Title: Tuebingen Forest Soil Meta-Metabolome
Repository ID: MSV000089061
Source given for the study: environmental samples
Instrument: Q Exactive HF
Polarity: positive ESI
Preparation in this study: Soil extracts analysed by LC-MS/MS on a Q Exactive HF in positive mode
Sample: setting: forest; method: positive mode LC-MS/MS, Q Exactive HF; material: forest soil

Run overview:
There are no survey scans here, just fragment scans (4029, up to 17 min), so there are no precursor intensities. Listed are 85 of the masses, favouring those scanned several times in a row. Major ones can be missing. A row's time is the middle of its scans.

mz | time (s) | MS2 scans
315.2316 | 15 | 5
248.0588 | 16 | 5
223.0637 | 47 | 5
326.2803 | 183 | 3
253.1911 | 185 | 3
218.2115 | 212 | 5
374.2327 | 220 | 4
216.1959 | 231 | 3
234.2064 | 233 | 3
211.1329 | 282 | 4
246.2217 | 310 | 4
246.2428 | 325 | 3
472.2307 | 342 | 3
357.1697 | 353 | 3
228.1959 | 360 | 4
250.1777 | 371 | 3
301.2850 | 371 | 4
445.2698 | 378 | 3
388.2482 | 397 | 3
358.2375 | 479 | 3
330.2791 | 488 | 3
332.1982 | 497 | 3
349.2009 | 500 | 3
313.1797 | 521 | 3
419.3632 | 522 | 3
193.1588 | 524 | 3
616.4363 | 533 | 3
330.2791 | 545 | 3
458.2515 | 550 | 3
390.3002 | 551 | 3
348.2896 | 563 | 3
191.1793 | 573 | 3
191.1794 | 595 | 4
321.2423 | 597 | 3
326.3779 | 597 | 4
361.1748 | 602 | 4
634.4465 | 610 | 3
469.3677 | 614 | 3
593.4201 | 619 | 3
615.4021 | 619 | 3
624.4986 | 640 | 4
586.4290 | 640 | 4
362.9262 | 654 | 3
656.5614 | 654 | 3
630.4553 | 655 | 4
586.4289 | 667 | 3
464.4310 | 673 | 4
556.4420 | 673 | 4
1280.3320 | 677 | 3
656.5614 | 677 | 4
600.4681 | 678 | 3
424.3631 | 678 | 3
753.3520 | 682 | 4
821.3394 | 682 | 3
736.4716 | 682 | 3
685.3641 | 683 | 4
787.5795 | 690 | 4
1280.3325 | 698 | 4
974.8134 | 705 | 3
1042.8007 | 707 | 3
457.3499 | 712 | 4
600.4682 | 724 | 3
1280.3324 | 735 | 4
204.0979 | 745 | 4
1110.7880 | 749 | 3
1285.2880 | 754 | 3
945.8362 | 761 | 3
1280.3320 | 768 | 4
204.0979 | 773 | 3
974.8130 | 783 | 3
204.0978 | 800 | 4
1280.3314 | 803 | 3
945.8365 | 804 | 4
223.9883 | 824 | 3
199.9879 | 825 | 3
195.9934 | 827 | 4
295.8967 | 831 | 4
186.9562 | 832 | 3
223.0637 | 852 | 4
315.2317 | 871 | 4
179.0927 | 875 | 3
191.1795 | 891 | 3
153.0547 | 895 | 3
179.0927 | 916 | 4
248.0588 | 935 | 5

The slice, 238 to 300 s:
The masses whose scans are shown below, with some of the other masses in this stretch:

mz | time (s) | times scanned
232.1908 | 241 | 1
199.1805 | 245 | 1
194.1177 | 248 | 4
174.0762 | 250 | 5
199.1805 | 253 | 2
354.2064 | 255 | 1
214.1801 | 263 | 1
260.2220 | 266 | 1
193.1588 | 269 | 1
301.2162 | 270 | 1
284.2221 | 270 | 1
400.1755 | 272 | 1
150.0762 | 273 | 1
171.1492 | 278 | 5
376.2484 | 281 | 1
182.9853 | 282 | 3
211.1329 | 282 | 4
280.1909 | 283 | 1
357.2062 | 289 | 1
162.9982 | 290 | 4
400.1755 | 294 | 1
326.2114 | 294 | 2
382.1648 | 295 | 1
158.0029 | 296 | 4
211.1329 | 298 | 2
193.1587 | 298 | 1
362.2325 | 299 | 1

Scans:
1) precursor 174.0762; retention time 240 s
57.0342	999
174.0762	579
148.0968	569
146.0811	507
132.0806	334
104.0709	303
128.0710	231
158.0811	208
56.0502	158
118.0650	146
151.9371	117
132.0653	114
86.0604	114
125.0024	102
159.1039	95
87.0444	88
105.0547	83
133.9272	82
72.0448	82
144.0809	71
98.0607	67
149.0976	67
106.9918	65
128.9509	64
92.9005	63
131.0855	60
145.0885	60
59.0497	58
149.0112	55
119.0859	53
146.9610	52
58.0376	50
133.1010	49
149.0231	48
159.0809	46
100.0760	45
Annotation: Ion formula C7H12NO4+; adduct and structure open.
Peaks: m/z 174.0762 C7H12NO4+ (precursor); m/z 146.0811 C6H12NO3+ loss of CO; m/z 132.0653 C5H10NO3+ loss of C2H2O; m/z 128.0710 C6H10NO2+ loss of CH2O2; m/z 105.0547 C4H9O3+ loss of C3H3NO; m/z 104.0709 C4H10NO2+ loss of C3H2O2; m/z 100.0760 C5H10NO+ loss of C2H2O3; m/z 98.0607 C5H8NO+ loss of C2H4O3; m/z 87.0444 C4H7O2+ loss of C3H5NO2; m/z 86.0604 C4H8NO+ loss of C3H4O3; m/z 72.0448 C3H6NO+ loss of C4H6O3; m/z 59.0497 C3H7O+ loss of C4H5NO3; m/z 57.0342 C3H5O+ loss of C4H7NO3; m/z 56.0502 C3H6N+ loss of C4H6O4

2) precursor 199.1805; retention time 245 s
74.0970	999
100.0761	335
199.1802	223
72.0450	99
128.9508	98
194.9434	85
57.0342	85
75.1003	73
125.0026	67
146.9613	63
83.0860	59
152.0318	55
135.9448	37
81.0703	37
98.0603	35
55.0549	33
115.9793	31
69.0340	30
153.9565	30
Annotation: Likely formula C11H22N2O ([M+H]+, ion C11H23N2O+).
Peaks: m/z 199.1802 C11H23N2O+ (precursor); m/z 100.0761 C5H10NO+ loss of C6H13N; m/z 83.0860 C6H11+ loss of C5H12N2O; m/z 74.0970 C4H12N+ loss of C7H11NO; m/z 72.0450 C3H6NO+ loss of C8H17N; m/z 57.0342 C3H5O+ loss of C8H18N2
Candidates for C11H22N2O [M+H]+, with the chance of each: 3-cyclohexyl-1,1-diethylurea, CCN(CC)C(=O)NC1CCCCC1 45%; not listed 55%

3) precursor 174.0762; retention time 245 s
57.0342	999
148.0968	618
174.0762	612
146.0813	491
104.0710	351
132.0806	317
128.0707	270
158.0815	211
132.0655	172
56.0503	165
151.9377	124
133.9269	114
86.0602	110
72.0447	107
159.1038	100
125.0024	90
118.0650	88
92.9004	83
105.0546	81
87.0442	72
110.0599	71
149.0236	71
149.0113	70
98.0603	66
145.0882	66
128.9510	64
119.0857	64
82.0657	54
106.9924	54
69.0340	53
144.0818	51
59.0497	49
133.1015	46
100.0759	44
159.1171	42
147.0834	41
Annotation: Ion formula C7H12NO4+; adduct and structure open.
Peaks: m/z 174.0762 C7H12NO4+ (precursor); m/z 146.0813 C6H12NO3+ loss of CO; m/z 132.0655 C5H10NO3+ loss of C2H2O; m/z 128.0707 C6H10NO2+ loss of CH2O2; m/z 110.0599 C6H8NO+ loss of CH2O2 + H2O; m/z 105.0546 C4H9O3+ loss of C3H3NO; m/z 104.0710 C4H10NO2+ loss of C3H2O2; m/z 100.0759 C5H10NO+ loss of C2H2O3; m/z 98.0603 C5H8NO+ loss of C2H4O3; m/z 87.0442 C4H7O2+ loss of C3H5NO2; m/z 86.0602 C4H8NO+ loss of C3H4O3; m/z 82.0657 C5H8N+ loss of C2H4O4; m/z 72.0447 C3H6NO+ loss of C4H6O3; m/z 69.0340 C4H5O+ loss of C3H7NO3; m/z 59.0497 C3H7O+ loss of C4H5NO3; m/z 57.0342 C3H5O+ loss of C4H7NO3; m/z 56.0503 C3H6N+ loss of C4H6O4

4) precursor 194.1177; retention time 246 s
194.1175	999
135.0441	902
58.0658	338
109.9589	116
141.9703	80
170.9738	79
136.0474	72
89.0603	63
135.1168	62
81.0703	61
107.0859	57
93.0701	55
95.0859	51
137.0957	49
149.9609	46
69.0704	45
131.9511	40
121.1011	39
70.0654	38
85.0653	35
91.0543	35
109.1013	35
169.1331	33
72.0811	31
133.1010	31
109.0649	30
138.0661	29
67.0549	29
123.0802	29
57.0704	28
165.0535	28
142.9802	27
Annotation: Ion formula C11H16NO2+; adduct and structure open.
Peaks: m/z 194.1175 C11H16NO2+ (precursor); m/z 137.0957 C9H13O+ loss of C2H3NO; m/z 135.1168 C10H15+ loss of CHNO2; m/z 135.0441 C8H7O2+ loss of C3H9N; m/z 107.0859 C8H11+ loss of C3H5NO2; m/z 95.0859 C7H11+ loss of C4H5NO2; m/z 93.0701 C7H9+ loss of C4H7NO2; m/z 81.0703 C6H9+ loss of C5H7NO2; m/z 70.0654 C4H8N+ loss of C7H8O2; m/z 69.0704 C5H9+ loss of C6H7NO2; m/z 58.0658 C3H8N+ loss of C8H8O2

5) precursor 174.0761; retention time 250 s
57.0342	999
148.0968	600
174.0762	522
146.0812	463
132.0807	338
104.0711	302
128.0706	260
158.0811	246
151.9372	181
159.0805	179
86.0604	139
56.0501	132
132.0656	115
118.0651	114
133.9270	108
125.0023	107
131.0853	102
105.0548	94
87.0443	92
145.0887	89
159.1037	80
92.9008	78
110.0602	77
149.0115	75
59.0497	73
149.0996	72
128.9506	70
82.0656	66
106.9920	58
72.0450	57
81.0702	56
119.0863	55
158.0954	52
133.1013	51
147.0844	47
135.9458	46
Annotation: Ion formula C7H12NO4+; adduct and structure open.
Peaks: m/z 174.0762 C7H12NO4+ (precursor); m/z 146.0812 C6H12NO3+ loss of CO; m/z 132.0656 C5H10NO3+ loss of C2H2O; m/z 128.0706 C6H10NO2+ loss of CH2O2; m/z 110.0602 C6H8NO+ loss of CH2O2 + H2O; m/z 105.0548 C4H9O3+ loss of C3H3NO; m/z 104.0711 C4H10NO2+ loss of C3H2O2; m/z 87.0443 C4H7O2+ loss of C3H5NO2; m/z 86.0604 C4H8NO+ loss of C3H4O3; m/z 82.0656 C5H8N+ loss of C2H4O4; m/z 81.0702 C6H9+ loss of CH3NO4; m/z 72.0450 C3H6NO+ loss of C4H6O3; m/z 59.0497 C3H7O+ loss of C4H5NO3; m/z 57.0342 C3H5O+ loss of C4H7NO3; m/z 56.0501 C3H6N+ loss of C4H6O4

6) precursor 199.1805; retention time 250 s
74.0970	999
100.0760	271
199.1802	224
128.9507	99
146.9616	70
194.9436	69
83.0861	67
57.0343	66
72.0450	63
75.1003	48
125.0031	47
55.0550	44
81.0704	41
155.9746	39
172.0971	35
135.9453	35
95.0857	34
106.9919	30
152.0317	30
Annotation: Likely formula C11H22N2O ([M+H]+, ion C11H23N2O+). Likely class: Organic carbonic acids and derivatives.
Peaks: m/z 199.1802 C11H23N2O+ (precursor); m/z 100.0760 C5H10NO+ loss of C6H13N; m/z 83.0861 C6H11+ loss of C5H12N2O; m/z 81.0704 C6H9+ loss of C5H14N2O; m/z 74.0970 C4H12N+ loss of C7H11NO; m/z 72.0450 C3H6NO+ loss of C8H17N; m/z 57.0343 C3H5O+ loss of C8H18N2; m/z 55.0550 C4H7+ loss of C7H16N2O
Candidates for C11H22N2O [M+H]+, with the chance of each: 3-cyclohexyl-1,1-diethylurea, CCN(CC)C(=O)NC1CCCCC1 45%; not listed 55%

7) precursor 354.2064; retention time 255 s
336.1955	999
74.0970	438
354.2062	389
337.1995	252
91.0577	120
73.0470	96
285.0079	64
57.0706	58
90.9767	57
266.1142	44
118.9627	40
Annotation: Best ion formula, uncertain: C22H28NO3+.

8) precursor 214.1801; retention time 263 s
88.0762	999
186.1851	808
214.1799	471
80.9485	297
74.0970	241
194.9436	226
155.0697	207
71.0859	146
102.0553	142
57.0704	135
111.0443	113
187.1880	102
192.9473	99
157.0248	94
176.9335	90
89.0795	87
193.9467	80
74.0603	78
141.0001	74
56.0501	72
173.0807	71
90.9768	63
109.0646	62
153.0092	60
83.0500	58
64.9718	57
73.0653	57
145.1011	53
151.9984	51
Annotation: Likely formula C12H23NO2 ([M+H]+, ion C12H24NO2+).
Peaks: m/z 214.1799 C12H24NO2+ (precursor); m/z 186.1851 C11H24NO+ loss of CO; m/z 111.0443 C6H7O2+; m/z 109.0646 C7H9O+; m/z 102.0553 C4H8NO2+ loss of C8H16; m/z 88.0762 C4H10NO+ loss of C8H14O; m/z 83.0500 C5H7O+ loss of C7H17NO; m/z 74.0970 C4H12N+ loss of C8H12O2; m/z 74.0603 C3H8NO+ loss of C9H16O; m/z 73.0653 C4H9O+ loss of C8H15NO; m/z 71.0859 C5H11+ loss of C7H13NO2; m/z 57.0704 C4H9+ loss of C8H15NO2; m/z 56.0501 C3H6N+ loss of C9H18O2

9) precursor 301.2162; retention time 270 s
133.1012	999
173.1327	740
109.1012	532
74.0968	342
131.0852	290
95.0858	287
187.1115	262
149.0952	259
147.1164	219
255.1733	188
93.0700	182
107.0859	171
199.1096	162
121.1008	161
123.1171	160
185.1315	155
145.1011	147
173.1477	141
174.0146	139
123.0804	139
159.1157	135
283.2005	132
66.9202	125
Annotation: Ion formula C20H29O2+; adduct and structure open.
Peaks: m/z 187.1115 C13H15O+ loss of C7H14O; m/z 173.1327 C13H17+ loss of C7H12O2; m/z 147.1164 C11H15+ loss of C9H14O2; m/z 145.1011 C11H13+ loss of C9H16O2; m/z 131.0852 C10H11+ loss of C10H18O2; m/z 123.1171 C9H15+ loss of C11H14O2; m/z 123.0804 C8H11O+ loss of C12H18O; m/z 109.1012 C8H13+ loss of C12H16O2; m/z 107.0859 C8H11+ loss of C12H18O2; m/z 95.0858 C7H11+; m/z 93.0700 C7H9+

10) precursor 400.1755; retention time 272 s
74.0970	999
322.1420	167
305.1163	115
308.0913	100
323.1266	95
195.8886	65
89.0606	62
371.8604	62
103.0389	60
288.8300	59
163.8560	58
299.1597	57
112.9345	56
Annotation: Best ion formula, uncertain: C22H26NO6+. Another ion of the same compound would help confirm this.
Peaks: m/z 322.1420 C17H22O6+•; m/z 103.0389 C4H7O3+; m/z 74.0970 C4H12N+

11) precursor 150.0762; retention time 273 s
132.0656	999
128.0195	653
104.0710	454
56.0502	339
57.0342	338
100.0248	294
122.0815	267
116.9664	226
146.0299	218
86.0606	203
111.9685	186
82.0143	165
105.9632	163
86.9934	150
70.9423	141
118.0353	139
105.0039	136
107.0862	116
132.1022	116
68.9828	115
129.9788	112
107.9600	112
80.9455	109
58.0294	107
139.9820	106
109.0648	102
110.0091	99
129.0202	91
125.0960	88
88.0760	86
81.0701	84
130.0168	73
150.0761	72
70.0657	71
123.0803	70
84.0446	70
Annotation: Likely formula C5H11NO4 ([M+H]+, ion C5H12NO4+). Much of the strong signal is not assigned to this ion.

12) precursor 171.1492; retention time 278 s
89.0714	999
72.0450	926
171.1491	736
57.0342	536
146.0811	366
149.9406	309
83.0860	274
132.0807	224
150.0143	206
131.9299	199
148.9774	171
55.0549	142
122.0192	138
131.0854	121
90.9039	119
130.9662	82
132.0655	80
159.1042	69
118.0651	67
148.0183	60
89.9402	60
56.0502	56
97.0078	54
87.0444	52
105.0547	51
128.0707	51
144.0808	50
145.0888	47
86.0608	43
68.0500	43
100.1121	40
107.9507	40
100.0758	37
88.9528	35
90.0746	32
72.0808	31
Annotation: Likely formula C9H18N2O ([M+H]+, ion C9H19N2O+).
Peaks: m/z 171.1491 C9H19N2O+ (precursor); m/z 100.1121 C6H14N+ loss of C3H5NO; m/z 89.0714 C3H9N2O+ loss of C6H10; m/z 86.0608 C4H8NO+ loss of C5H11N; m/z 83.0860 C6H11+ loss of C3H8N2O; m/z 72.0450 C3H6NO+ loss of C6H13N; m/z 68.0500 C4H6N+ loss of C5H13NO; m/z 57.0342 C3H5O+ loss of C6H14N2; m/z 56.0502 C3H6N+ loss of C6H13NO; m/z 55.0549 C4H7+ loss of C5H12N2O

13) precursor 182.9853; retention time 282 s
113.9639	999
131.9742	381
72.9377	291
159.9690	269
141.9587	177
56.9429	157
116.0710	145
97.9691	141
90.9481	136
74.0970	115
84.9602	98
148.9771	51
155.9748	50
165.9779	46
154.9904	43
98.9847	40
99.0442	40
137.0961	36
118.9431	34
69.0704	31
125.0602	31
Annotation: Likely inorganic or metal-containing ion.

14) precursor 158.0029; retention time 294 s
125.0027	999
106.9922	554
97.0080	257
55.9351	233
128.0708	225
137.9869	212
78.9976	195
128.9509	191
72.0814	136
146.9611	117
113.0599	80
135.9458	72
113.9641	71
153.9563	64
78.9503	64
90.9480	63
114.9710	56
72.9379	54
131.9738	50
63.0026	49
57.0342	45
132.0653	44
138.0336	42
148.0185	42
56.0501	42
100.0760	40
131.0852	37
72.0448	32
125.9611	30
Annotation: No confident formula. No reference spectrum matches.

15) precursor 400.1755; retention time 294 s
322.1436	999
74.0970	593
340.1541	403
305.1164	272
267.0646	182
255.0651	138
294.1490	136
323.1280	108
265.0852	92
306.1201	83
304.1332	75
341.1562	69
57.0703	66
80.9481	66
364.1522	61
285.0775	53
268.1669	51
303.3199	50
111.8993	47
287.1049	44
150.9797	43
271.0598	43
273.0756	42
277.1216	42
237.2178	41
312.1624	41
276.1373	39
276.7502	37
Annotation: Best ion formula, uncertain: C22H26NO6+.
Peaks: m/z 340.1541 C20H22NO4+ loss of C2H4O2; m/z 323.1280 C20H19O4+ loss of C2H7NO2; m/z 322.1436 C20H20NO3+ loss of C2H6O3; m/z 304.1332 C20H18NO2+; m/z 294.1490 C19H20NO2+ loss of C3H6O4; m/z 273.0756 C15H13O5+ loss of C7H13NO; m/z 271.0598 C15H11O5+ loss of C7H15NO; m/z 255.0651 C15H11O4+ loss of C7H15NO2; m/z 74.0970 C4H12N+; m/z 57.0703 C4H9+

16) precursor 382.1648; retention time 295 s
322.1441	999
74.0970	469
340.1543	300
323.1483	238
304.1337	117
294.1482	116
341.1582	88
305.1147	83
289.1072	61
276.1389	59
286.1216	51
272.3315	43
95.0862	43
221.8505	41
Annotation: Likely formula C22H23NO5 ([M+H]+, ion C22H24NO5+).
Peaks: m/z 340.1543 C20H22NO4+ loss of C2H2O; m/z 322.1441 C20H20NO3+ loss of C2H4O2; m/z 304.1337 C20H18NO2+ loss of C2H6O3; m/z 289.1072 C16H17O5+ loss of C6H7N; m/z 276.1389 C19H18NO+ loss of C3H6O4; m/z 95.0862 C7H11+; m/z 74.0970 C4H12N+

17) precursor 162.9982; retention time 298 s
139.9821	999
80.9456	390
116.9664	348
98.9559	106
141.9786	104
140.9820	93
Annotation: Likely inorganic or metal-containing ion.

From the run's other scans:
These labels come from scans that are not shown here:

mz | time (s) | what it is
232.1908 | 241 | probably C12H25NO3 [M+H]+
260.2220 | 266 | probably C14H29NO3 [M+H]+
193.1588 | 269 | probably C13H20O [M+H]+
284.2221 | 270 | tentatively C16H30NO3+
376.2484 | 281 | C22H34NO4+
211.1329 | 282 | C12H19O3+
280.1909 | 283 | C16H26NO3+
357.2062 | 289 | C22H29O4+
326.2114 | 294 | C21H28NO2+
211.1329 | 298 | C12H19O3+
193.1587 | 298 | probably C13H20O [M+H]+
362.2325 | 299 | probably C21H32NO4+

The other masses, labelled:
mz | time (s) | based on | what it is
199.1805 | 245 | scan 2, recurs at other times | probably C11H22N2O [M+H]+ (perhaps background, or a peak's tail)
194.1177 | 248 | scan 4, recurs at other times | C11H16NO2+ (perhaps background, or a peak's tail)
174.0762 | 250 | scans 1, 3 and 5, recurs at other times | C7H12NO4+ (perhaps background, or a peak's tail)
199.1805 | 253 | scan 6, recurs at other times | probably C11H22N2O [M+H]+ (perhaps background, or a peak's tail)
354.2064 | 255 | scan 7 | tentatively C22H28NO3+
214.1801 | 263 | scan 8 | probably C12H23NO2 [M+H]+
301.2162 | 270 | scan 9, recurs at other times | C20H29O2+ (perhaps background, or a peak's tail)
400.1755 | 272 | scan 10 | tentatively C22H26NO6+
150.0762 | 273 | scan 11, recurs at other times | probably C5H11NO4 [M+H]+ (the spectrum may be mixed) (perhaps background, or a peak's tail)
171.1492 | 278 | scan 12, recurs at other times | probably C9H18N2O [M+H]+ (perhaps background, or a peak's tail)
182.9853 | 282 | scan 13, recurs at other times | probably an inorganic or metal-containing ion (perhaps background, or a peak's tail)
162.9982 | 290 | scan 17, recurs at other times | probably an inorganic or metal-containing ion (perhaps background, or a peak's tail)
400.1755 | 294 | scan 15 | tentatively C22H26NO6+
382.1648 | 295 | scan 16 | probably C22H23NO5 [M+H]+
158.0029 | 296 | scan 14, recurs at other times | not assigned (perhaps background, or a peak's tail)